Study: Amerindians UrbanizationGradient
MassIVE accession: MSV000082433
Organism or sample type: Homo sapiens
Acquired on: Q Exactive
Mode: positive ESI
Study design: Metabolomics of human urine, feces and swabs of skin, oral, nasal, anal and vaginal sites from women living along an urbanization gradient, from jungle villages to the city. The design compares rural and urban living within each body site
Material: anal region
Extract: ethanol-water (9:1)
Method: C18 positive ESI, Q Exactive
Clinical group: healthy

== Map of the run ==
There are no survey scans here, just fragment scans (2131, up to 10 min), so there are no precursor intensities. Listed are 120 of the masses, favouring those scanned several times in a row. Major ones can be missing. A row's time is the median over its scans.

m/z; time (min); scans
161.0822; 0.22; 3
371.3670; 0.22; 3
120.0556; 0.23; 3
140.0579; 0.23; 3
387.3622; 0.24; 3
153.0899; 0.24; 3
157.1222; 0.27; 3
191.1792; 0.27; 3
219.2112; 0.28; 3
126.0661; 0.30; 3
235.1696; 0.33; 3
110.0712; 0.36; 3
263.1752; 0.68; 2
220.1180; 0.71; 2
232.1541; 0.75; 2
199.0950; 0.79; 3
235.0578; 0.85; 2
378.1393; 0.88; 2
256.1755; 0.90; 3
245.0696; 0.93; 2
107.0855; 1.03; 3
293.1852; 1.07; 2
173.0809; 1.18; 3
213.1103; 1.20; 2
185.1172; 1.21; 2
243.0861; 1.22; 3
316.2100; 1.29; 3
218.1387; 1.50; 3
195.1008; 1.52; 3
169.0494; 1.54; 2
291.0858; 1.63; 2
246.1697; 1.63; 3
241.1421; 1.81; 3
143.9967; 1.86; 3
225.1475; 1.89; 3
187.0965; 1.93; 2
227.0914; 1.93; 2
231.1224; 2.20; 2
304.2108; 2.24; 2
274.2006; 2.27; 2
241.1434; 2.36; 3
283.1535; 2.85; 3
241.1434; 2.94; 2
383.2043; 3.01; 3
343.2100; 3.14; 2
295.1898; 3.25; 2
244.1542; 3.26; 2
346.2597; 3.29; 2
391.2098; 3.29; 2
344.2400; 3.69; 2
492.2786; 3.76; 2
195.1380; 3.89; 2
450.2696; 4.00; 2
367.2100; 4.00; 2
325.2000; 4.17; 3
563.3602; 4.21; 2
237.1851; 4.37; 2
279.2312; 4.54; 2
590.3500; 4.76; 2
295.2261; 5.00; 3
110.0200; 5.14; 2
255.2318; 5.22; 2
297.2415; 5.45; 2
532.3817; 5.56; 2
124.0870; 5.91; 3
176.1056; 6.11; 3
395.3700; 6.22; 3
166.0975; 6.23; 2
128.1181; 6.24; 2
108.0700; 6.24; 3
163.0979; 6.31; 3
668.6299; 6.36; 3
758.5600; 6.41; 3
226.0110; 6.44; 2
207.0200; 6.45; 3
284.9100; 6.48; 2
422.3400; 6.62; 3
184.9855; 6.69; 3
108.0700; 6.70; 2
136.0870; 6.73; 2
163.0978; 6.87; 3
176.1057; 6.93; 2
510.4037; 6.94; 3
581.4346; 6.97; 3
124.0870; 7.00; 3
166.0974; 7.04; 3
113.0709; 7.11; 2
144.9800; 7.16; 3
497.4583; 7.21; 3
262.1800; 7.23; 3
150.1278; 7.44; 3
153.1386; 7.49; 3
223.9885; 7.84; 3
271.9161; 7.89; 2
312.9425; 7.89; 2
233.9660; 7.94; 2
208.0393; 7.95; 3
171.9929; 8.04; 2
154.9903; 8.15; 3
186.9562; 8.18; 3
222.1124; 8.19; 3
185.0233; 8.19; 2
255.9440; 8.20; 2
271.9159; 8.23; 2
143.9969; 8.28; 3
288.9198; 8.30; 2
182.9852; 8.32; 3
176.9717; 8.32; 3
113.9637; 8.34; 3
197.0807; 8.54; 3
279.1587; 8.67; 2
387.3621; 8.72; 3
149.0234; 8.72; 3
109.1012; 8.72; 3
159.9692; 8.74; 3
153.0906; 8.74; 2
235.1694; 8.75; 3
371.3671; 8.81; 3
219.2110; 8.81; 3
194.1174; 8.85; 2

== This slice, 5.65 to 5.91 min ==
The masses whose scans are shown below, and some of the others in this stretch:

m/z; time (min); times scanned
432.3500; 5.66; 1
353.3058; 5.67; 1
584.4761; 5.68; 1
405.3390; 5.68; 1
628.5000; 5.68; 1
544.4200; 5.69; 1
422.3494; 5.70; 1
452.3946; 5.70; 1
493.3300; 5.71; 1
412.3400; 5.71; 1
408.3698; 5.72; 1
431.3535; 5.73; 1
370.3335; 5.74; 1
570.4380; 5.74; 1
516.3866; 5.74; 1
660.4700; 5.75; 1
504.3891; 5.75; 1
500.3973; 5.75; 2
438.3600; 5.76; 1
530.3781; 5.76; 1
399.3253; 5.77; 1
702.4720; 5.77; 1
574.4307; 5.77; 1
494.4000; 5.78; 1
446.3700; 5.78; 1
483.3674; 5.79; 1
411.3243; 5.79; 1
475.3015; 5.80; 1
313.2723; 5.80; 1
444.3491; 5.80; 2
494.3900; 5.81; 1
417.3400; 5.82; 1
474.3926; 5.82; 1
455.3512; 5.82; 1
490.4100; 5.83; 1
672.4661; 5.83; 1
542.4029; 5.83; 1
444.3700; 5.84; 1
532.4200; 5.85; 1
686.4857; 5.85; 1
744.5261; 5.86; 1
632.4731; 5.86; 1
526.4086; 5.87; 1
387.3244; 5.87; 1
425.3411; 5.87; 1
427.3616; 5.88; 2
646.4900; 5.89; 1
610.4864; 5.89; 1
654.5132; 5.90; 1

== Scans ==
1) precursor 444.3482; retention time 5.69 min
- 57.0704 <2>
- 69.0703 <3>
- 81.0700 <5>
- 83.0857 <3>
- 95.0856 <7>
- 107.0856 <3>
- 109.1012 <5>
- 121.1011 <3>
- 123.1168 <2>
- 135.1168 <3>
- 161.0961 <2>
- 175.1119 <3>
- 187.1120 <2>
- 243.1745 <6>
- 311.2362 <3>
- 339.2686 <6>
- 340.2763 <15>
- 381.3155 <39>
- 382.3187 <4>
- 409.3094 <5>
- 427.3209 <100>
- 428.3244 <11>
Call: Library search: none. Formula candidates: C28H46NO3+ 0.82. If C28H46NO3+: assigned ions: 427.3209 C28H43O3+, 409.3094 C28H41O2+, 381.3155 C27H41O+, 339.2686 C24H35O+, 243.1745 C17H23O+, 109.1012 C8H13+, 95.0856 C7H11+, 81.0700 C6H9+. Neutral losses: NH3 to 427.3209.

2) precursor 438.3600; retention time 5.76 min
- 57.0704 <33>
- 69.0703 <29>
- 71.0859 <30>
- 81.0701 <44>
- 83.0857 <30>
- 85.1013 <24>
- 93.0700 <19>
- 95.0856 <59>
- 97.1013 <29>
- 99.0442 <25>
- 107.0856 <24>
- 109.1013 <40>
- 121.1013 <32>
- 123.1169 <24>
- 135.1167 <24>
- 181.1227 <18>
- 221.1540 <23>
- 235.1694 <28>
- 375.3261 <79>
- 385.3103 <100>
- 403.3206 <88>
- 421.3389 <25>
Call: Likely formula C26H44O4 ([M+NH4]+, ion C26H48NO4+). This scan alone may not settle the call. Estimated probability 0.84.
Peak formulas, by exact mass: 57.0704 = C4H9+ | 69.0703 = C5H9+ | 71.0859 = C5H11+ | 81.0701 = C6H9+ | 83.0857 = C6H11+ | 85.1013 = C6H13+ | 93.0700 = C7H9+ | 95.0856 = C7H11+ | 97.1013 = C7H13+ | 99.0442 = C5H7O2+ | 107.0856 = C8H11+ | 109.1013 = C8H13+ | 123.1169 = C9H15+ | 135.1167 = C10H15+ | 181.1227 = C11H17O2+ | 221.1540 = C14H21O2+ | 235.1694 = C15H23O2+ | 375.3261 = C25H43O2+ (CH5NO2 lost) | 385.3103 = C26H41O2+ (2 H2O + NH3 lost) | 403.3206 = C26H43O3+ (H2O + NH3 lost)

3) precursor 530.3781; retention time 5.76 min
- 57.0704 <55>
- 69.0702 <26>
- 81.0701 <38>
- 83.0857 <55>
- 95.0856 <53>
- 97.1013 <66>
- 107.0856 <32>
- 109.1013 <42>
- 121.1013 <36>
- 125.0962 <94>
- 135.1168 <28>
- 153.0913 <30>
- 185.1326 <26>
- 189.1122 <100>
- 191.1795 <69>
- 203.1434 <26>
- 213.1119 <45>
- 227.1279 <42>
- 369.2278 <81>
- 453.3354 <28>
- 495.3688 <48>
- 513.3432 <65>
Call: Ion formula probably C30H53NNaO5+. This ion alone may not settle the call. Estimated probability 0.76.
Peak formulas, by exact mass: 57.0704 = C4H9+ | 69.0702 = C5H9+ | 81.0701 = C6H9+ | 83.0857 = C6H11+ | 95.0856 = C7H11+ | 97.1013 = C7H13+ | 107.0856 = C8H11+ | 109.1013 = C8H13+ | 135.1168 = C10H15+ | 153.0913 = C9H13O2+ | 185.1326 = C14H17+ | 189.1122 = C9H17O4+ | 191.1795 = C14H23+ | 203.1434 = C14H19O+ | 213.1119 = C11H17O4+ | 227.1279 = C12H19O4+

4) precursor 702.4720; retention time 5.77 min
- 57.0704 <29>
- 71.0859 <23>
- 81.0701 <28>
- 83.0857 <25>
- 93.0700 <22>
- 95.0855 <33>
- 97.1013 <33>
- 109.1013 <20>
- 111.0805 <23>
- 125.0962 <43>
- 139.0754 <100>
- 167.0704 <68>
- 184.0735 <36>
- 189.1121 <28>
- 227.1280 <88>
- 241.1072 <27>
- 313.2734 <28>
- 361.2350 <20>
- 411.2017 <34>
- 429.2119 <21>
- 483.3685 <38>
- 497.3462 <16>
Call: Tentatively the lipid PS O-31:3 (C37H68NO9P, [M+H]+). This scan alone may not settle the call. Estimated probability 0.63.
Peak formulas, by exact mass: 57.0704 = C4H9+ | 71.0859 = C5H11+ | 81.0701 = C6H9+ | 83.0857 = C6H11+ | 93.0700 = C7H9+ | 95.0855 = C7H11+ | 97.1013 = C7H13+ | 109.1013 = C8H13+ | 111.0805 = C7H11O+ | 139.0754 = C8H11O2+ | 167.0704 = C9H11O3+ | 184.0735 = C5H15NO4P+ | 189.1121 = C9H17O4+ | 227.1280 = C12H19O4+ | 241.1072 = C12H17O5+ | 313.2734 = C19H37O3+ | 483.3685 = C28H51O6+

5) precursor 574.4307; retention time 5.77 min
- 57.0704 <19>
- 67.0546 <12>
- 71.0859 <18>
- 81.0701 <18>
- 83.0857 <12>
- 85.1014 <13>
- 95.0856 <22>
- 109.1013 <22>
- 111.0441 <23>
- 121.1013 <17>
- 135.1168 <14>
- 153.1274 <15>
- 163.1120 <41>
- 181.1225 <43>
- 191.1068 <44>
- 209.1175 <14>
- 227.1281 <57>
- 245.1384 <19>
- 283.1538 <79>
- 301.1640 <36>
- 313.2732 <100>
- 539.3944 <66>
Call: Ion formula probably C31H60NO8+.
Peak formulas, by exact mass: 57.0704 = C4H9+ | 67.0546 = C5H7+ | 71.0859 = C5H11+ | 81.0701 = C6H9+ | 83.0857 = C6H11+ | 85.1014 = C6H13+ | 95.0856 = C7H11+ | 109.1013 = C8H13+ | 111.0441 = C6H7O2+ | 135.1168 = C10H15+ | 153.1274 = C10H17O+ | 163.1120 = C11H15O+ | 181.1225 = C11H17O2+ | 191.1068 = C12H15O2+ | 209.1175 = C12H17O3+ | 227.1281 = C12H19O4+ | 245.1384 = C12H21O5+ | 283.1538 = C15H23O5+ | 301.1640 = C15H25O6+ | 313.2732 = C19H37O3+ | 539.3944 = C31H55O7+ (H2O + NH3 lost)

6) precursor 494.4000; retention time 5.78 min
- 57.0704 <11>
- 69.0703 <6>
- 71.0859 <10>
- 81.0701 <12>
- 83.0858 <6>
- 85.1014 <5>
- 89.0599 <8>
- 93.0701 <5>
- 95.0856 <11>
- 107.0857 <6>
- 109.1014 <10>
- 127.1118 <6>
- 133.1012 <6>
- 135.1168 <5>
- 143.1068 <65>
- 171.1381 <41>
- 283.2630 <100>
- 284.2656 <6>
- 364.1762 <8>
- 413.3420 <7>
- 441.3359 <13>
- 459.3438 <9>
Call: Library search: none. Formula candidates: C33H52NO2+ 0.72. If C33H52NO2+: peaks explained: 413.3420 C28H45O2+, 283.2630 C18H35O2+, 171.1381 C10H19O2+, 143.1068 C8H15O2+, 135.1168 C10H15+, 127.1118 C8H15O+, 109.1014 C8H13+, 107.0857 C8H11+, 95.0856 C7H11+, 93.0701 C7H9+, 85.1014 C6H13+, 83.0858 C6H11+, 81.0701 C6H9+, 71.0859 C5H11+, 69.0703 C5H9+, 57.0704 C4H9+.

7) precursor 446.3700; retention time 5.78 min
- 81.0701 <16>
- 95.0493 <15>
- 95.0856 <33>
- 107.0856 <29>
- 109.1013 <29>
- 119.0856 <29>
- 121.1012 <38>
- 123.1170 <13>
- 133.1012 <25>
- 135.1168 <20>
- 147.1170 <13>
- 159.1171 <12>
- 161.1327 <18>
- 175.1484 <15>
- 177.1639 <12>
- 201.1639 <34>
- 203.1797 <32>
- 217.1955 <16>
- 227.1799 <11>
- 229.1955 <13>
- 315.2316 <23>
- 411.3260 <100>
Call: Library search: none. No confident formula. Fragments with one fitting formula: 161.1327 C12H17+, 159.1171 C12H15+, 147.1170 C11H15+, 135.1168 C10H15+, 123.1170 C9H15+, 119.0856 C9H11+, 109.1013 C8H13+, 107.0856 C8H11+, 95.0856 C7H11+, 95.0493 C6H7O+, 81.0701 C6H9+.

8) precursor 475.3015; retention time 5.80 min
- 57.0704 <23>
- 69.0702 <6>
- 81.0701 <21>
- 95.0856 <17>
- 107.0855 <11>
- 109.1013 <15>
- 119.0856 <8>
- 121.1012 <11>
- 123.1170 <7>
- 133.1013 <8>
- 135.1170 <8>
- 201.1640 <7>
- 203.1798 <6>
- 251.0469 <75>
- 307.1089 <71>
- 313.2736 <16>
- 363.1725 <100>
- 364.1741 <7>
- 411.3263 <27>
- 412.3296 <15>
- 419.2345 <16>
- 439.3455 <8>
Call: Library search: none. No confident formula. Fragments with one fitting formula: 135.1170 C10H15+, 123.1170 C9H15+, 119.0856 C9H11+, 109.1013 C8H13+, 107.0855 C8H11+, 95.0856 C7H11+, 81.0701 C6H9+, 69.0702 C5H9+, 57.0704 C4H9+.

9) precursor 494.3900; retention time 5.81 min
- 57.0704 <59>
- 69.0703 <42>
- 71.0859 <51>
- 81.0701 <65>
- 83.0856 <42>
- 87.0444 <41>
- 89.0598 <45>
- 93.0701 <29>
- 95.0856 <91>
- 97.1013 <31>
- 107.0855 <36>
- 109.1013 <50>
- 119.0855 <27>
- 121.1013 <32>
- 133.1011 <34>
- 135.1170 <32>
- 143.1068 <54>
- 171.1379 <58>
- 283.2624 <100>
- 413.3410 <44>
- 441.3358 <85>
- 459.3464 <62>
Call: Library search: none. No confident formula. Fragments with one fitting formula: 143.1068 C8H15O2+, 135.1170 C10H15+, 119.0855 C9H11+, 109.1013 C8H13+, 107.0855 C8H11+, 97.1013 C7H13+, 95.0856 C7H11+, 93.0701 C7H9+, 89.0598 C4H9O2+, 87.0444 C4H7O2+, 83.0856 C6H11+, 81.0701 C6H9+, 71.0859 C5H11+, 69.0703 C5H9+, 57.0704 C4H9+.

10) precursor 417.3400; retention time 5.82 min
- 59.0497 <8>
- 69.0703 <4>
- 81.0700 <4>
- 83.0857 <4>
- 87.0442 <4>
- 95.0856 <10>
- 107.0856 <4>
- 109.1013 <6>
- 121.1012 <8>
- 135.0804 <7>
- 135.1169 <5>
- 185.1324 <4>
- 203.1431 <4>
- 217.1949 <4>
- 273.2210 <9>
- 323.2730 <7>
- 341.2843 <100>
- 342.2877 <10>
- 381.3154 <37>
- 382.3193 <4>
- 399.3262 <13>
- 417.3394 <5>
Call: Ion formula probably C23H46NO5+. What was isolated is the M+1 isotope of that ion.

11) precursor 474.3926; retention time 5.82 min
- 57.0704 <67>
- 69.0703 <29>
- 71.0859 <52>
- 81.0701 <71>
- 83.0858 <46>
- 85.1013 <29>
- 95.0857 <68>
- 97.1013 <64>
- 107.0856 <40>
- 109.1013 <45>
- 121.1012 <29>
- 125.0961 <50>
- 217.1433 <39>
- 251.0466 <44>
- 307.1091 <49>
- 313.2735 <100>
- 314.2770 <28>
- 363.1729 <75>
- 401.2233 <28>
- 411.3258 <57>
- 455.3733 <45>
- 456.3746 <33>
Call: Likely formula C30H48O3 ([M+NH4]+, ion C30H52NO3+). Estimated probability 0.80.
Peak formulas, by exact mass: 57.0704 = C4H9+ | 69.0703 = C5H9+ | 71.0859 = C5H11+ | 81.0701 = C6H9+ | 83.0858 = C6H11+ | 85.1013 = C6H13+ | 95.0857 = C7H11+ | 97.1013 = C7H13+ | 107.0856 = C8H11+ | 109.1013 = C8H13+ | 313.2735 = C19H37O3+ (C11H15N lost) | 411.3258 = C28H43O2+
Structure candidates for C30H48O3 [M+NH4]+, most likely first: Ursolic acid, CC1CCC2(C(=O)O)CCC3(C)C(=CCC4C5(C)CCC(O)C(C)(C)C5CCC43C)C2C1C (0.06) | Oleanolic acid, CC1(C)CCC2(C(=O)O)CCC3(C)C(=CCC4C5(C)CCC(O)C(C)(C)C5CCC43C)C2C1 (0.04) | Maprounic acid, CC1(C)CCC2(C(=O)O)CC=C3C(C)(CCC4C3(C)CCC3C(C)(C)C(O)CCC43C)C2C1 (0.03) | Katonic acid, CC1(C(=O)O)CCC2(C)CCC3(C)C(=CCC4C5(C)CCC(O)C(C)(C)C5CCC43C)C2C1 (0.03) | Bryonolic acid, CC1(C(=O)O)CCC2(C)CCC3(C)C4=C(CCC3(C)C2C1)C1(C)CCC(O)C(C)(C)C1CC4 (0.03) | none of these (0.81)

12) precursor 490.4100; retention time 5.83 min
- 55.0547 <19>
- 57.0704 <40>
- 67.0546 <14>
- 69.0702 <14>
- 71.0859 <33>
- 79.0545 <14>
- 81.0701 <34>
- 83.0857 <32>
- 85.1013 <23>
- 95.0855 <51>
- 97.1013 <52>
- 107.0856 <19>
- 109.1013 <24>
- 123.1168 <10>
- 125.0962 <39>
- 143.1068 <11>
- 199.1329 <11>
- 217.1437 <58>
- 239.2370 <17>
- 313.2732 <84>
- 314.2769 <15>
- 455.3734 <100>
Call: Ion formula probably C27H56NO6+.
Peak formulas, by exact mass: 55.0547 = C4H7+ | 57.0704 = C4H9+ | 67.0546 = C5H7+ | 69.0702 = C5H9+ | 71.0859 = C5H11+ | 79.0545 = C6H7+ | 81.0701 = C6H9+ | 83.0857 = C6H11+ | 85.1013 = C6H13+ | 95.0855 = C7H11+ | 97.1013 = C7H13+ | 107.0856 = C8H11+ | 109.1013 = C8H13+ | 123.1168 = C9H15+ | 143.1068 = C8H15O2+ | 199.1329 = C11H19O3+ | 217.1437 = C11H21O4+ | 239.2370 = C16H31O+ | 313.2732 = C19H37O3+ (C8H19NO3 lost) | 455.3734 = C27H51O5+ (H2O + NH3 lost)

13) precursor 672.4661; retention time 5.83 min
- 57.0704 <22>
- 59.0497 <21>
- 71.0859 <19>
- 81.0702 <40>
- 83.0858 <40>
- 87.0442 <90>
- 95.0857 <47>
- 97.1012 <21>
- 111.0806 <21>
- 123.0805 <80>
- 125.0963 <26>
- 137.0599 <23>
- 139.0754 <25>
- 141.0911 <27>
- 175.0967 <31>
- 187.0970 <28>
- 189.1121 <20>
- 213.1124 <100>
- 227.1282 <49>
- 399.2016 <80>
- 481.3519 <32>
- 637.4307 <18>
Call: Ion formula probably C36H66NO10+.
Peak formulas, by exact mass: 57.0704 = C4H9+ | 59.0497 = C3H7O+ | 71.0859 = C5H11+ | 81.0702 = C6H9+ | 83.0858 = C6H11+ | 87.0442 = C4H7O2+ | 95.0857 = C7H11+ | 97.1012 = C7H13+ | 111.0806 = C7H11O+ | 137.0599 = C8H9O2+ | 139.0754 = C8H11O2+ | 141.0911 = C8H13O2+ | 175.0967 = C8H15O4+ | 187.0970 = C9H15O4+ | 189.1121 = C9H17O4+ | 213.1124 = C11H17O4+ | 227.1282 = C12H19O4+ | 399.2016 = C20H31O8+ | 481.3519 = C28H49O6+ (C8H17NO4 lost) | 637.4307 = C36H61O9+ (H2O + NH3 lost)

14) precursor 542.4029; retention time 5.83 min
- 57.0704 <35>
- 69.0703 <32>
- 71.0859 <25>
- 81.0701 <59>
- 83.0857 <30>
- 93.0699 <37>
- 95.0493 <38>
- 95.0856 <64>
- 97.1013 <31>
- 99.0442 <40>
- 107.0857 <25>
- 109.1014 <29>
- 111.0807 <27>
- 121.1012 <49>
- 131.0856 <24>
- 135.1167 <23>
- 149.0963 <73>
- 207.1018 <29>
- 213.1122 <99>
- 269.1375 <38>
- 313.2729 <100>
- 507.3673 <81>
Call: Ion formula probably C30H56NO7+.
Peak formulas, by exact mass: 57.0704 = C4H9+ | 69.0703 = C5H9+ | 71.0859 = C5H11+ | 81.0701 = C6H9+ | 83.0857 = C6H11+ | 93.0699 = C7H9+ | 95.0493 = C6H7O+ | 95.0856 = C7H11+ | 97.1013 = C7H13+ | 99.0442 = C5H7O2+ | 107.0857 = C8H11+ | 109.1014 = C8H13+ | 111.0807 = C7H11O+ | 131.0856 = C10H11+ | 135.1167 = C10H15+ | 149.0963 = C10H13O+ | 207.1018 = C12H15O3+ | 213.1122 = C11H17O4+ | 269.1375 = C14H21O5+ | 313.2729 = C19H37O3+ | 507.3673 = C30H51O6+ (H2O + NH3 lost)

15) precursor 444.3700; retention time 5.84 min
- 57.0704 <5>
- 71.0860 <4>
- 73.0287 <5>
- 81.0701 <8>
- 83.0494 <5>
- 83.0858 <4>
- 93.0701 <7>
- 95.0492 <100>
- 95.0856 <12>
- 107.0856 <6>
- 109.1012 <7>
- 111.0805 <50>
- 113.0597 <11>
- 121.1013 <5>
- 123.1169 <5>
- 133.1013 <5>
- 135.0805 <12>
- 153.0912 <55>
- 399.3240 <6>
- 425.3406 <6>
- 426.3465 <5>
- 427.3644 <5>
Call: Ion formula probably C25H50NO5+. Estimated probability 0.69.
Peak formulas, by exact mass: 57.0704 = C4H9+ | 71.0860 = C5H11+ | 73.0287 = C3H5O2+ | 81.0701 = C6H9+ | 83.0494 = C5H7O+ | 83.0858 = C6H11+ | 93.0701 = C7H9+ | 95.0492 = C6H7O+ | 95.0856 = C7H11+ | 107.0856 = C8H11+ | 109.1012 = C8H13+ | 111.0805 = C7H11O+ | 113.0597 = C6H9O2+ | 123.1169 = C9H15+ | 135.0805 = C9H11O+ | 153.0912 = C9H13O2+

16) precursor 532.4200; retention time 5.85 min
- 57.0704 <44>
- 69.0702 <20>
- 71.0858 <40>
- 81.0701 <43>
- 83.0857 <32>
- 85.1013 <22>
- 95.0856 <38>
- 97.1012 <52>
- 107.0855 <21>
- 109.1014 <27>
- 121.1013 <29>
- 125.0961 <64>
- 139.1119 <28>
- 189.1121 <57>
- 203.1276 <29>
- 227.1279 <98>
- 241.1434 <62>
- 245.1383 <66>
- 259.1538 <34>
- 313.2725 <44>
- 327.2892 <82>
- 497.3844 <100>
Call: Ion formula probably C29H58NO7+.
Peak formulas, by exact mass: 57.0704 = C4H9+ | 69.0702 = C5H9+ | 71.0858 = C5H11+ | 81.0701 = C6H9+ | 83.0857 = C6H11+ | 85.1013 = C6H13+ | 95.0856 = C7H11+ | 97.1012 = C7H13+ | 107.0855 = C8H11+ | 109.1014 = C8H13+ | 139.1119 = C9H15O+ | 189.1121 = C9H17O4+ | 203.1276 = C10H19O4+ | 227.1279 = C12H19O4+ | 241.1434 = C13H21O4+ | 245.1383 = C12H21O5+ | 259.1538 = C13H23O5+ | 313.2725 = C19H37O3+ | 327.2892 = C20H39O3+ | 497.3844 = C29H53O6+ (H2O + NH3 lost)

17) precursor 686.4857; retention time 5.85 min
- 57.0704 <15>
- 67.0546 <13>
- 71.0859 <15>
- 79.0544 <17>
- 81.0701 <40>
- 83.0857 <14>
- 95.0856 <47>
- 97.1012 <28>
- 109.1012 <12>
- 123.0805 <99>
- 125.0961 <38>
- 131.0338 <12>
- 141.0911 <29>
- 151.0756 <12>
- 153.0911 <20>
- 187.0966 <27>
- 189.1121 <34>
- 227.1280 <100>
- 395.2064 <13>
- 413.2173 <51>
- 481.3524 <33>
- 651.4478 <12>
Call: Ion formula probably C37H68NO10+.
Peak formulas, by exact mass: 57.0704 = C4H9+ | 67.0546 = C5H7+ | 71.0859 = C5H11+ | 79.0544 = C6H7+ | 81.0701 = C6H9+ | 83.0857 = C6H11+ | 95.0856 = C7H11+ | 97.1012 = C7H13+ | 109.1012 = C8H13+ | 131.0338 = C5H7O4+ | 141.0911 = C8H13O2+ | 151.0756 = C9H11O2+ | 153.0911 = C9H13O2+ | 187.0966 = C9H15O4+ | 189.1121 = C9H17O4+ | 227.1280 = C12H19O4+ | 413.2173 = C21H33O8+ | 481.3524 = C28H49O6+ | 651.4478 = C37H63O9+ (H2O + NH3 lost)

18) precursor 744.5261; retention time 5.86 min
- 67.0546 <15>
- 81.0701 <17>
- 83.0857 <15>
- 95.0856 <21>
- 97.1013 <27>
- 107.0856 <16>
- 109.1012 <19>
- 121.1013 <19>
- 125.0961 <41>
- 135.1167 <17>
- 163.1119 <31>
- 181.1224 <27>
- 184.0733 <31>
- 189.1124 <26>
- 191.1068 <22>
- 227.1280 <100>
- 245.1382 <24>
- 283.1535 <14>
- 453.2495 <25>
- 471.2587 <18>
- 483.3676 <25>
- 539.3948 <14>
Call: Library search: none. Formula candidates: C40H74NO11+ 0.68. If C40H74NO11+: assigned ions: 539.3948 C31H55O7+, 483.3676 C28H51O6+, 471.2587 C24H39O9+, 283.1535 C15H23O5+, 245.1382 C12H21O5+, 227.1280 C12H19O4+, 191.1068 C12H15O2+, 189.1124 C9H17O4+, 181.1224 C11H17O2+, 163.1119 C11H15O+, 135.1167 C10H15+, 109.1012 C8H13+, 107.0856 C8H11+, 97.1013 C7H13+, 95.0856 C7H11+, 83.0857 C6H11+, 81.0701 C6H9+, 67.0546 C5H7+.

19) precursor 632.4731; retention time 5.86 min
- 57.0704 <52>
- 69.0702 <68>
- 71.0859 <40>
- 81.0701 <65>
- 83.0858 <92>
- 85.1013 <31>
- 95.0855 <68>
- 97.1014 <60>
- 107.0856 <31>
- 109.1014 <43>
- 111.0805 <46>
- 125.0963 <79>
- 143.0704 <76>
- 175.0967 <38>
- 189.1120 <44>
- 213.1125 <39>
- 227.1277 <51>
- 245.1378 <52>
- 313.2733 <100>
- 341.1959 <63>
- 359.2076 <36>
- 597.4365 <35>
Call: Ion formula probably C34H66NO9+.
Peak formulas, by exact mass: 57.0704 = C4H9+ | 69.0702 = C5H9+ | 71.0859 = C5H11+ | 81.0701 = C6H9+ | 83.0858 = C6H11+ | 85.1013 = C6H13+ | 95.0855 = C7H11+ | 97.1014 = C7H13+ | 107.0856 = C8H11+ | 109.1014 = C8H13+ | 111.0805 = C7H11O+ | 143.0704 = C7H11O3+ | 175.0967 = C8H15O4+ | 189.1120 = C9H17O4+ | 213.1125 = C11H17O4+ | 227.1277 = C12H19O4+ | 245.1378 = C12H21O5+ | 313.2733 = C19H37O3+ | 341.1959 = C18H29O6+ | 359.2076 = C18H31O7+ | 597.4365 = C34H61O8+ (H2O + NH3 lost)

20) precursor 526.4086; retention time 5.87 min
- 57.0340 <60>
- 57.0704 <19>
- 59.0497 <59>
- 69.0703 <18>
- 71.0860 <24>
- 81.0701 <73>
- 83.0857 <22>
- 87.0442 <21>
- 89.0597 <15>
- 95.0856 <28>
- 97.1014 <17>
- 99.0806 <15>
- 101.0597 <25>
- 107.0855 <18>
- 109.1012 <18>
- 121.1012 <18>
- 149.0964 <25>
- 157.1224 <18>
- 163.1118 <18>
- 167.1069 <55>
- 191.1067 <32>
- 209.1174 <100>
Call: Likely formula C30H52O6 ([M+NH4]+, ion C30H56NO6+). Estimated probability 0.75.
Peak formulas, by exact mass: 57.0340 = C3H5O+ | 57.0704 = C4H9+ | 59.0497 = C3H7O+ | 69.0703 = C5H9+ | 71.0860 = C5H11+ | 81.0701 = C6H9+ | 83.0857 = C6H11+ | 87.0442 = C4H7O2+ | 95.0856 = C7H11+ | 97.1014 = C7H13+ | 99.0806 = C6H11O+ | 101.0597 = C5H9O2+ | 107.0855 = C8H11+ | 109.1012 = C8H13+ | 149.0964 = C10H13O+ | 157.1224 = C9H17O2+ | 163.1118 = C11H15O+ | 167.1069 = C10H15O2+ | 191.1067 = C12H15O2+ | 209.1174 = C12H17O3+

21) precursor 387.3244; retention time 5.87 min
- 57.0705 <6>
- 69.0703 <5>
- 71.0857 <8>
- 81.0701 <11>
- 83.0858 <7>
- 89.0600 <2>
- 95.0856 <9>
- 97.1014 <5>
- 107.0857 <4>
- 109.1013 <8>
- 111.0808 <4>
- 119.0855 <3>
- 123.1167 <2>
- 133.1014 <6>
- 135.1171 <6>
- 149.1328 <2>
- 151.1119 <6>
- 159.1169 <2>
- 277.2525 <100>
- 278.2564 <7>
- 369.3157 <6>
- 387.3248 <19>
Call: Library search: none. Formula candidates: C26H43O2+ 0.90. If C26H43O2+: assigned ions: 369.3157 C26H41O+, 277.2525 C19H33O+, 151.1119 C10H15O+, 135.1171 C10H15+, 109.1013 C8H13+, 107.0857 C8H11+, 97.1014 C7H13+, 95.0856 C7H11+, 83.0858 C6H11+, 81.0701 C6H9+, 71.0857 C5H11+, 69.0703 C5H9+, 57.0705 C4H9+.

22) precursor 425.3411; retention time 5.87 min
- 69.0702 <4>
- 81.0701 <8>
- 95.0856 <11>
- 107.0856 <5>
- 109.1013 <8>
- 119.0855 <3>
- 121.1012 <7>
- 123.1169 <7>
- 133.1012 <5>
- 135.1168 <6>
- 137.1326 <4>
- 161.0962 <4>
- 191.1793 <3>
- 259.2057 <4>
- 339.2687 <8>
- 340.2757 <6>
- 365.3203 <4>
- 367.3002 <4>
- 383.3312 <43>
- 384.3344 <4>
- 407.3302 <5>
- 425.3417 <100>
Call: Ion formula C29H45O2+; adduct and structure open. Estimated probability 0.98. Class: Steroids and steroid derivatives. This scan alone may not settle the call.
Peak formulas, by exact mass: 69.0702 = C5H9+ | 81.0701 = C6H9+ | 95.0856 = C7H11+ | 107.0856 = C8H11+ | 109.1013 = C8H13+ | 119.0855 = C9H11+ | 123.1169 = C9H15+ | 135.1168 = C10H15+ | 137.1326 = C10H17+ | 161.0962 = C11H13O+ | 191.1793 = C14H23+ | 259.2057 = C18H27O+ (C11H18O lost) | 339.2687 = C24H35O+ (C5H10O lost) | 340.2757 = C24H36O+• | 365.3203 = C27H41+ (C2H4O2 lost) | 367.3002 = C26H39O+ (C3H6O lost) | 383.3312 = C27H43O+ (C2H2O lost) | 407.3302 = C29H43O+ (H2O lost) | 425.3417 = precursor

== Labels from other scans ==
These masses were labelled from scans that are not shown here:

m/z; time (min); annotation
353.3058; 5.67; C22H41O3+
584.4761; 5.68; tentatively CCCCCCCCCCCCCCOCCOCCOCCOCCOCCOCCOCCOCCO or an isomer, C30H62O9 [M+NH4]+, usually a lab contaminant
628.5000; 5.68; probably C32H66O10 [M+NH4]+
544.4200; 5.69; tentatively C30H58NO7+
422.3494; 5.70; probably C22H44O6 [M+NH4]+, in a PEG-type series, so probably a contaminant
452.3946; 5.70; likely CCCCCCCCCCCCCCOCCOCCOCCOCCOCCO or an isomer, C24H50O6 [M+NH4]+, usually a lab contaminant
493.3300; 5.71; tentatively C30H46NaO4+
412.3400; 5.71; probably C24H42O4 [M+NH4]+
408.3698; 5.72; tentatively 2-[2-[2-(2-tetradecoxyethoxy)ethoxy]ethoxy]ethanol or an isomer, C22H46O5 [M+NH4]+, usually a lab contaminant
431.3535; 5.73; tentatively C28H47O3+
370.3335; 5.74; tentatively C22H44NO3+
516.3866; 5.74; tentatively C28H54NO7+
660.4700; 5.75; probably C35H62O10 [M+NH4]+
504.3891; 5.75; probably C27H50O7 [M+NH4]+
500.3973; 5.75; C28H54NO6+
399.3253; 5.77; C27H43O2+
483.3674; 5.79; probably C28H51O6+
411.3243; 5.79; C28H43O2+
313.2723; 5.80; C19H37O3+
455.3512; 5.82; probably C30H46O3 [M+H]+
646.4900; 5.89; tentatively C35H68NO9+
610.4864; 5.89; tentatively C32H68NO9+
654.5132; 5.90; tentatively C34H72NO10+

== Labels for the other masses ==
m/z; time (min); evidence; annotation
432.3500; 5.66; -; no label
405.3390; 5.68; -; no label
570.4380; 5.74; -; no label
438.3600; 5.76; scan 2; probably C26H44O4 [M+NH4]+
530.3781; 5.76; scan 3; tentatively C30H53NNaO5+
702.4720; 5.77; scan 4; tentatively PS O-31:3, C37H68NO9P [M+H]+
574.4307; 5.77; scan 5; tentatively C31H60NO8+
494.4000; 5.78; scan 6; no label
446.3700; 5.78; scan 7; no label
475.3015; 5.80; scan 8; no label
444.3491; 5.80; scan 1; no label
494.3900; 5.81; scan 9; no label
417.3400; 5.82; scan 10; perhaps an isotope peak of C23H46NO5+
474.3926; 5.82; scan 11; probably C30H48O3 [M+NH4]+
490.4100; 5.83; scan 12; tentatively C27H56NO6+
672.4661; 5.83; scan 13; tentatively C36H66NO10+
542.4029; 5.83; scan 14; tentatively C30H56NO7+
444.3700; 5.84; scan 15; tentatively C25H50NO5+
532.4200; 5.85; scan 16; tentatively C29H58NO7+
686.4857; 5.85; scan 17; tentatively C37H68NO10+
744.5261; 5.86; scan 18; no label
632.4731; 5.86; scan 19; tentatively C34H66NO9+
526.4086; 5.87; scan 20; probably C30H52O6 [M+NH4]+
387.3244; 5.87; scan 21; no label
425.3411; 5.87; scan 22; probably C29H45O2+
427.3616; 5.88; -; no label